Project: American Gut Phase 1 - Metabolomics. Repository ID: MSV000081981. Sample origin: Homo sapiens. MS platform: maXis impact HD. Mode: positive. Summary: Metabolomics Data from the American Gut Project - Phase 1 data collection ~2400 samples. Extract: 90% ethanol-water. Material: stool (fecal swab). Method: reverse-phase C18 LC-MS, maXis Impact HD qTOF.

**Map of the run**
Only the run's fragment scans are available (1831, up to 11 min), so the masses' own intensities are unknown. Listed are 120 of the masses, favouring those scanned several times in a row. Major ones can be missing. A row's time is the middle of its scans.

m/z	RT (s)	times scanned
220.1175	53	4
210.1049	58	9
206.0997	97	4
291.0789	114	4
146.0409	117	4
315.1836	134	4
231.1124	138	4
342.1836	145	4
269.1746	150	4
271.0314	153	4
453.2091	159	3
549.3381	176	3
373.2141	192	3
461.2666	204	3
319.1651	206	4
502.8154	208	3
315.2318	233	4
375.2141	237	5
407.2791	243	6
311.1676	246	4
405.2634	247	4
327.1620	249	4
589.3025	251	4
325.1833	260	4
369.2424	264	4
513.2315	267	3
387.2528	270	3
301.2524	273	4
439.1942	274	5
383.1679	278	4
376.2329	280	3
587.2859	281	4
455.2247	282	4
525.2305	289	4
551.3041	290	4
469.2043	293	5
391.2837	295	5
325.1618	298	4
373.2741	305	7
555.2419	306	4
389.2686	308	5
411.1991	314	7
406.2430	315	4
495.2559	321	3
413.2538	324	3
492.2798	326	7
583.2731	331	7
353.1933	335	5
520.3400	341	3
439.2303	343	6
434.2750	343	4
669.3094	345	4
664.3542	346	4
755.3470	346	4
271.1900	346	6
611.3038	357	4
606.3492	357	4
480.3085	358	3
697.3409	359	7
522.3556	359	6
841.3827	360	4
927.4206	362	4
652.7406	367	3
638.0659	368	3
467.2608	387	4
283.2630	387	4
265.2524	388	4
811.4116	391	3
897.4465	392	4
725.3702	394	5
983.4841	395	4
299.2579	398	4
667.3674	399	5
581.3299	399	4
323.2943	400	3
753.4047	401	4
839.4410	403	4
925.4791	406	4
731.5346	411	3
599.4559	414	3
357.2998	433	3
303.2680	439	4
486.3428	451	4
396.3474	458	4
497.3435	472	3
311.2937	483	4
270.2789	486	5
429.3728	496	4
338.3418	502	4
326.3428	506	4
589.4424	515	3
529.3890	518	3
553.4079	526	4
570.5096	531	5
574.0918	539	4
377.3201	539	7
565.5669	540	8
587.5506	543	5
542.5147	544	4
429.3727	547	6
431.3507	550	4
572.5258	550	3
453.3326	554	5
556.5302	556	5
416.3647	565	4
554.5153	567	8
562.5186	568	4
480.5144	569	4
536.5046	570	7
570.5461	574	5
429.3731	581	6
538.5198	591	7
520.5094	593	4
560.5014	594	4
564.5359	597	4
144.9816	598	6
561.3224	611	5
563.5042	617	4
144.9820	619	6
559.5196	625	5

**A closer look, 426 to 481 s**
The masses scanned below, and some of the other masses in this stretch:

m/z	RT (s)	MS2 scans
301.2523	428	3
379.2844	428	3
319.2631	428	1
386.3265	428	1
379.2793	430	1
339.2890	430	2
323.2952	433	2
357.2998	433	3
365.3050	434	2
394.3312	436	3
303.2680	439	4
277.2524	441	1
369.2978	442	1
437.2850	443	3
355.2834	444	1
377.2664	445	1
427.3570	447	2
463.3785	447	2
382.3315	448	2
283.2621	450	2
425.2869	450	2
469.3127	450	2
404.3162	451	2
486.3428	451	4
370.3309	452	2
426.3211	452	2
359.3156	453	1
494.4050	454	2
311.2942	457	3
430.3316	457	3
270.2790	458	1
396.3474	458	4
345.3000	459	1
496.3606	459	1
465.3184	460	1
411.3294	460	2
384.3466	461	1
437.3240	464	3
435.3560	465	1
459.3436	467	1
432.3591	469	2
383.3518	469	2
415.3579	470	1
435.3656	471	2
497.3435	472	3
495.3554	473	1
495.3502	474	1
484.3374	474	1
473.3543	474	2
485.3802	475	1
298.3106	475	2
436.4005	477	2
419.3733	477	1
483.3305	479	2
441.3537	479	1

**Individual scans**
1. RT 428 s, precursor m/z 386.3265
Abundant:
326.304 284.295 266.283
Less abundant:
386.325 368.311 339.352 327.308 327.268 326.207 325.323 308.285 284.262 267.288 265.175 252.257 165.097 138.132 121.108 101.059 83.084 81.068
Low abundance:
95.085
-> Composition C22H44NO4+; not identified further. (p = 0.99).
Annotated peaks:
- 95.085 C7H11+
- 101.059 C5H9O2+
- 266.283 C18H36N+ (C4H8O4 lost)
- 284.295 C18H38NO+ (C4H6O3 lost)
- 326.304 C20H40NO2+ (C2H4O2 lost)
- 386.325 precursor

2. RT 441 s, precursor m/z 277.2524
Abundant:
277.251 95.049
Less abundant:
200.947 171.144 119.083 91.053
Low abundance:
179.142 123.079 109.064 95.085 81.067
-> Ion C19H33O+, likely [M+H]+ of C19H32O; structure open. (p = 0.93).
Annotated peaks:
- 95.049 C6H7O+ (C13H26 lost)
- 95.085 C7H11+ (C12H22O lost)
- 109.064 C7H9O+ (C12H24 lost)
- 179.142 C12H19O+ (C7H14 lost)
- 277.251 precursor
Possible structures for C19H32O [M+H]+ (probability):
- 3-tridecylphenol, CCCCCCCCCCCCCc1cccc(O)c1, p=0.28
- 2-[(E)-pentadec-1-enyl]furan, CCCCCCCCCCCCCC=Cc1ccco1, p=0.05
- something else, p=0.67

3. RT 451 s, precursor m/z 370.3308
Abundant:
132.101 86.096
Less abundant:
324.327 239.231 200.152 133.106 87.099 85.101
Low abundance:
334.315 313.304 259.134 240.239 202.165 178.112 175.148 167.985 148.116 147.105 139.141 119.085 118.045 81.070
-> Composition C22H44NO3+; not identified further. A better scan would help confirm this. (p = 0.98).
Annotated peaks:
- 85.101 C6H13+
- 86.096 C5H12N+
- 132.101 C6H14NO2+

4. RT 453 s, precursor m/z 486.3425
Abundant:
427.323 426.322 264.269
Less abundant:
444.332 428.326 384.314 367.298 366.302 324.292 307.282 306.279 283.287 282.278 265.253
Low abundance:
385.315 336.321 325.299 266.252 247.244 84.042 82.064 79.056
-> Composition C26H48NO7+; not identified further. A better scan would help confirm this.

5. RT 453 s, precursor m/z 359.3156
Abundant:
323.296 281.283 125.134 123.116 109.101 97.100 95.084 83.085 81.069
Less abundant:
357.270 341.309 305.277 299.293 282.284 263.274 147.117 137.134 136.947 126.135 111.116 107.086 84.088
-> Composition C21H43O4+; not identified further. A better scan would help confirm this. (p = 0.97).
Annotated peaks:
- 81.069 C6H9+
- 83.085 C6H11+
- 97.100 C7H13+
- 109.101 C8H13+
- 111.116 C8H15+
- 123.116 C9H15+
- 147.117 C11H15+
- 281.283 C19H37O+ (C2H6O3 lost)
- 299.293 C19H39O2+ (C2H4O2 lost)

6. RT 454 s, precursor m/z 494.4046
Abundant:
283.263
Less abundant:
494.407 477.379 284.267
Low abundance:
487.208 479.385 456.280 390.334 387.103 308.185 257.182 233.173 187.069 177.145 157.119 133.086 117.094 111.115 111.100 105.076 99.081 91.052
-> Composition C26H56NO7+; not identified further. Some main peaks are unassigned, so the spectrum may be mixed.

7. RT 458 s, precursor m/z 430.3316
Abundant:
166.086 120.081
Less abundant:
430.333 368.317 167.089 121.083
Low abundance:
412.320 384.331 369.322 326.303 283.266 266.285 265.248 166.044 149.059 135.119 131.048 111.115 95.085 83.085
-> Ion C27H44NO3+, likely [M+H]+ of C27H43NO3; structure open. (p = 0.97). Likely class: Carboxylic acids and derivatives.
Annotated peaks:
- 120.081 C8H10N+
- 166.086 C9H12NO2+
- 430.333 precursor

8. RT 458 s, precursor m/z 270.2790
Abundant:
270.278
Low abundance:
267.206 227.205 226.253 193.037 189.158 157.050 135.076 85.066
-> Best ion formula, uncertain: C17H36NO+.

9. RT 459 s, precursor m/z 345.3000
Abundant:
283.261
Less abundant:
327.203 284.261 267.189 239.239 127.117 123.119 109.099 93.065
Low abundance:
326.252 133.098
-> Tentatively 2-(2-hydroxyethoxy)ethyl hexadecanoate, CCCCCCCCCCCCCCCC(=O)OCCOCCO or a related isomer (C20H40O4, [M+H]+). (p = 0.62). Likely class: Fatty Acyls. A better scan would help confirm this.
Annotated peaks:
- 283.261 C18H35O2+ (C2H6O2 lost)

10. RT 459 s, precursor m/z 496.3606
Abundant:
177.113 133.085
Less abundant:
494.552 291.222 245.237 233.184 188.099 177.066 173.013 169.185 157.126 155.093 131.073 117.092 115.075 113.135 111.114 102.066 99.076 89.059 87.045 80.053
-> Best ion formula, uncertain: C26H51NNaO6+.

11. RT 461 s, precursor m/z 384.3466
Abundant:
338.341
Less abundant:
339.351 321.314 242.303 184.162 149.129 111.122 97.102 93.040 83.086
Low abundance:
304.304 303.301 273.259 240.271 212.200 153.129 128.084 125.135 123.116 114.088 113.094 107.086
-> Ion C23H46NO3+, likely [M+H]+ of C23H45NO3; structure open. (p = 0.81).
Annotated peaks:
- 83.086 C6H11+
- 123.116 C9H15+
- 321.314 C22H41O+ (CH5NO2 lost)
- 338.341 C22H44NO+ (CH2O2 lost)

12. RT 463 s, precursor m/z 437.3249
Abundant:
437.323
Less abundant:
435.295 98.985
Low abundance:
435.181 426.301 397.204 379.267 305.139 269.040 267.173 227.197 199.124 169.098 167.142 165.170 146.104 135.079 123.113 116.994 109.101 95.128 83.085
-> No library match. Formula: undetermined. By mass alone: 109.101 C8H13+, 83.085 C6H11+.

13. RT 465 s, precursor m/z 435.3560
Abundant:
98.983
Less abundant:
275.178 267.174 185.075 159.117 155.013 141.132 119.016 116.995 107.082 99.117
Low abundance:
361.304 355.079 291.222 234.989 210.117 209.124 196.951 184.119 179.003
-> Tentatively 2-amino-6-(octadecanoylamino)hexanoic acid, CCCCCCCCCCCCCCCCCC(=O)NCCCCC(N)C(=O)O or a related isomer (C24H48N2O3, [M+Na]+). A better scan would help confirm this. (p = 0.64).
Annotated peaks:
- 99.117 C7H15+
- 159.117 C12H15+

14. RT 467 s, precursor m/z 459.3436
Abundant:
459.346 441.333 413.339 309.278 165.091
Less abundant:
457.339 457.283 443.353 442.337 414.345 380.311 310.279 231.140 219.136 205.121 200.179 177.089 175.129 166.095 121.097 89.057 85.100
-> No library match. Formula: undetermined. Neutral losses: H2O to 441.333.

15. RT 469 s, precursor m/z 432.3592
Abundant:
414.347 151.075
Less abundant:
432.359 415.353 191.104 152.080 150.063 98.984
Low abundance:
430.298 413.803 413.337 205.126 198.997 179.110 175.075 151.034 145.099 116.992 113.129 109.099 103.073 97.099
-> Best ion formula, uncertain: C26H46N3O2+. A better scan would help confirm this. (p = 0.78).
Annotated peaks:
- 151.075 C9H11O2+
- 191.104 C10H13N3O+•
- 414.347 C26H44N3O+ (H2O lost)
- 432.359 precursor

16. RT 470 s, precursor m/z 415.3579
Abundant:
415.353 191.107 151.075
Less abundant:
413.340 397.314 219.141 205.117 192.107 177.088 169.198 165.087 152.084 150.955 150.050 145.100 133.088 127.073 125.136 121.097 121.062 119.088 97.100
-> Best ion formula, uncertain: C28H47O2+. (p = 0.61). Likely class: Prenol lipids.
Annotated peaks:
- 151.075 C9H11O2+
- 191.107 C12H15O2+
- 415.353 precursor
Possible structures for C28H46O2 [M+H]+ (probability):
- CC(C)=CCCC(C)CCCC(C)CCCC1(C)CCc2cc(O)c(C)c(C)c2O1, p=0.09
- CC(=CCCC1(C)CCc2cc(O)c(C)c(C)c2O1)CCCC(C)CCCC(C)C, p=0.07
- CC(=CCC1=C(C)C(=O)C=C(C)C1=O)CCCC(C)CCCC(C)CCCC(C)C, p=0.06
- dehydro-gamma-tocopherol, Cc1c(O)cc2c(c1C)OC(C)(CCCC(C)CCCC(C)CCCC(C)C)C=C2, p=0.06
- CC(=CCCC1(C)CCc2c(C)c(O)cc(C)c2O1)CCCC(C)CCCC(C)C, p=0.06
- something else, p=0.66

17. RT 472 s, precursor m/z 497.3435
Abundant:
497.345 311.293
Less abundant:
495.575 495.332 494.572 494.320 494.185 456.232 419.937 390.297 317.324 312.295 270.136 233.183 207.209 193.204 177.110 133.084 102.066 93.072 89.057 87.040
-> Best ion formula, uncertain: C26H50NaO7+. Another ion of the same compound would help confirm this.

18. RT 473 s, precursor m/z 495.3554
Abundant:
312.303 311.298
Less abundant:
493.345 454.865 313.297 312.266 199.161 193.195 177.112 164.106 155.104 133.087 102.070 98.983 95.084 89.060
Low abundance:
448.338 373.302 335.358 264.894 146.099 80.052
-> Best ion formula, uncertain: C24H52N2O6P+. A better scan would help confirm this.

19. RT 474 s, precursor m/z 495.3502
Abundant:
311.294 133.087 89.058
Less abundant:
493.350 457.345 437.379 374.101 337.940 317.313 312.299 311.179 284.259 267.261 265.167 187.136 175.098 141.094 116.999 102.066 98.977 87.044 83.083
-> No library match. Formula: undetermined. By mass alone: 102.066 C3H8N3O+, 87.044 C4H7O2+.

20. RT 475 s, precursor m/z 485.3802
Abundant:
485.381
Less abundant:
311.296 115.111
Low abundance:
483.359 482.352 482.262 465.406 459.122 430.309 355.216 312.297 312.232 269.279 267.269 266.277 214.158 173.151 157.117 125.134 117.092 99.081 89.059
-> Best ion formula, uncertain: C26H54NaO6+. Another ion of the same compound would help confirm this.

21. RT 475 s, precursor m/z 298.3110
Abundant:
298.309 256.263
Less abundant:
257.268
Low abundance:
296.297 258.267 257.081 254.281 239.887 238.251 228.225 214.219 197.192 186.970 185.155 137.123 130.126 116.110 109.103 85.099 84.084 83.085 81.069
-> Ion C19H40NO+, likely [M+H]+ of C19H39NO; structure open. A better scan would help confirm this. (p = 0.79).
Annotated peaks:
- 83.085 C6H11+
- 256.263 C16H34NO+ (C3H6 lost)
- 298.309 precursor

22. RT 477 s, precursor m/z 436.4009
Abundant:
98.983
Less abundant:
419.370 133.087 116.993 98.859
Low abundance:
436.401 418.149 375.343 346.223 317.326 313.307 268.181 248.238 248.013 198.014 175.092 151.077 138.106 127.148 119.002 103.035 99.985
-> Best ion formula, uncertain: C24H54NO5+. A better scan would help confirm this. Some main peaks are unassigned, so the spectrum may be mixed.

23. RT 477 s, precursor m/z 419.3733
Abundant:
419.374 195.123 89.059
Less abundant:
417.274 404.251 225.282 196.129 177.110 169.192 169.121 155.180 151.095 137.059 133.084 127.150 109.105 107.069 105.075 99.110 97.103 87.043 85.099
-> Ion C24H51O5+, likely [M+H]+ of C24H50O5; structure open. (p = 0.83).
Annotated peaks:
- 87.043 C4H7O2+
- 107.069 C4H11O3+
- 195.123 C8H19O5+
- 419.374 precursor
Possible structures for C24H50O5 [M+H]+ (probability):
- 2-[2-[2-(2-hexadecoxyethoxy)ethoxy]ethoxy]ethanol, CCCCCCCCCCCCCCCCOCCOCCOCCOCCO, p=0.20
- 2-[2-[2-(2-hexadecan-6-yloxyethoxy)ethoxy]ethoxy]ethanol, CCCCCCCCCCC(CCCCC)OCCOCCOCCOCCO, p=0.08
- 2-[2-[2-(2-hexadecan-5-yloxyethoxy)ethoxy]ethoxy]ethanol, CCCCCCCCCCCC(CCCC)OCCOCCOCCOCCO, p=0.05
- 1-[2-[2-(2-hydroxyethoxy)ethoxy]ethoxy]octadecan-2-ol, CCCCCCCCCCCCCCCCC(O)COCCOCCOCCO, p=0.04
- 2-[2-[2-(2-hexadecan-4-yloxyethoxy)ethoxy]ethoxy]ethanol, CCCCCCCCCCCCC(CCC)OCCOCCOCCOCCO, p=0.03
- something else, p=0.60

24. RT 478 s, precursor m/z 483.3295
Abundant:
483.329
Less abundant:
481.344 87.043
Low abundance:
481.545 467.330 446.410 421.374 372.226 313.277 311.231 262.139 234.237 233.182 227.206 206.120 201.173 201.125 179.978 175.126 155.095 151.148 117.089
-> Best ion formula, uncertain: C25H48NaO7+. Another ion of the same compound would help confirm this.

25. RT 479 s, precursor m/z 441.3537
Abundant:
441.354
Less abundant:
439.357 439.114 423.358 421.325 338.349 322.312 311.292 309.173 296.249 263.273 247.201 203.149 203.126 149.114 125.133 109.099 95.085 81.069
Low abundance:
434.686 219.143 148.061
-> Elutes with scan 23, and together they fit one molecule, C24H50O5, as [M+H]+ there and [M+Na]+ here. The ion is then C24H50NaO5+.

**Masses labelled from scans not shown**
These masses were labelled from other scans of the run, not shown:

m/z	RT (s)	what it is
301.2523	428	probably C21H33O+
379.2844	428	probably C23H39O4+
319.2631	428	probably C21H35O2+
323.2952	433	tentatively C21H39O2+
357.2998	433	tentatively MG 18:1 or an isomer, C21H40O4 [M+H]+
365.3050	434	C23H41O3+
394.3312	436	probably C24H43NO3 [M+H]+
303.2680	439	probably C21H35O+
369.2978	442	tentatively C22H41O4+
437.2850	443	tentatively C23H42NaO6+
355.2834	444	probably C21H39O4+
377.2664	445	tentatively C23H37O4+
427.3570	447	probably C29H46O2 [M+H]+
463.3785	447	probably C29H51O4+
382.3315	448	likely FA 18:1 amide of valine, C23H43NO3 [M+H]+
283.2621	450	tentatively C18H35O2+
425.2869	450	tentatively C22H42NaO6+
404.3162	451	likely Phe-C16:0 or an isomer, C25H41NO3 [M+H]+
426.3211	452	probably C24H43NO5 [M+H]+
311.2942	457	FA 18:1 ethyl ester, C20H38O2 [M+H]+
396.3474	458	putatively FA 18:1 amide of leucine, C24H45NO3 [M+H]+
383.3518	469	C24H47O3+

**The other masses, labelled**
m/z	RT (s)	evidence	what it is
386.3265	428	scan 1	C22H44NO4+
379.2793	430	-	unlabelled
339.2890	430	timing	probably [M+H-H2O]+ of the molecule that gives 357.2998 (tentatively MG 18:1 or an isomer)
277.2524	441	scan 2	probably C19H32O [M+H]+
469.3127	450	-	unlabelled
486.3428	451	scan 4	probably C26H48NO7+
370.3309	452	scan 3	probably C22H44NO3+
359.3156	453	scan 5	probably C21H43O4+
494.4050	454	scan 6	probably C26H56NO7+ (the spectrum may be mixed)
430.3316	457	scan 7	probably C27H43NO3 [M+H]+
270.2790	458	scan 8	tentatively C17H36NO+
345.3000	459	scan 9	tentatively 2-(2-hydroxyethoxy)ethyl hexadecanoate or an isomer, C20H40O4 [M+H]+, usually a lab contaminant
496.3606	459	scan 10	tentatively C26H51NNaO6+
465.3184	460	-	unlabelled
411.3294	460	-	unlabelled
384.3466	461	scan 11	probably C23H45NO3 [M+H]+
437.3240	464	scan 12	unlabelled
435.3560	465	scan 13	tentatively 2-amino-6-(octadecanoylamino)hexanoic acid or an isomer, C24H48N2O3 [M+Na]+
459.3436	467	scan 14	unlabelled
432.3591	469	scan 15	tentatively C26H46N3O2+
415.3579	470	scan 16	tentatively C28H47O2+
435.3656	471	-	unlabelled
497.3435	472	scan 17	tentatively C26H50NaO7+
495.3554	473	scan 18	tentatively C24H52N2O6P+
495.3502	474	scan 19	unlabelled
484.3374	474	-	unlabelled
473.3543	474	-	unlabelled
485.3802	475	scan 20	tentatively C26H54NaO6+
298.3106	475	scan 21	probably C19H39NO [M+H]+
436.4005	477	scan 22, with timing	probably [M+NH4]+ of the molecule that gives 419.3733 (C24H50O5)
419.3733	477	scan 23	probably C24H50O5 [M+H]+
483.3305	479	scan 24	tentatively C25H48NaO7+
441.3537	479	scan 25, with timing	probably [M+Na]+ of the molecule that gives 419.3733 (C24H50O5)

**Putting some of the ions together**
- At 433 s, 2 masses probably come from one molecule, tentatively MG 18:1 or an isomer (C21H40O4): 357.2998 [M+H]+ and 339.2890 [M+H-H2O]+.
- At 477 s, 3 masses probably come from one molecule, C24H50O5: 419.3733 [M+H]+, 441.3537 [M+Na]+ and 436.4005 [M+NH4]+.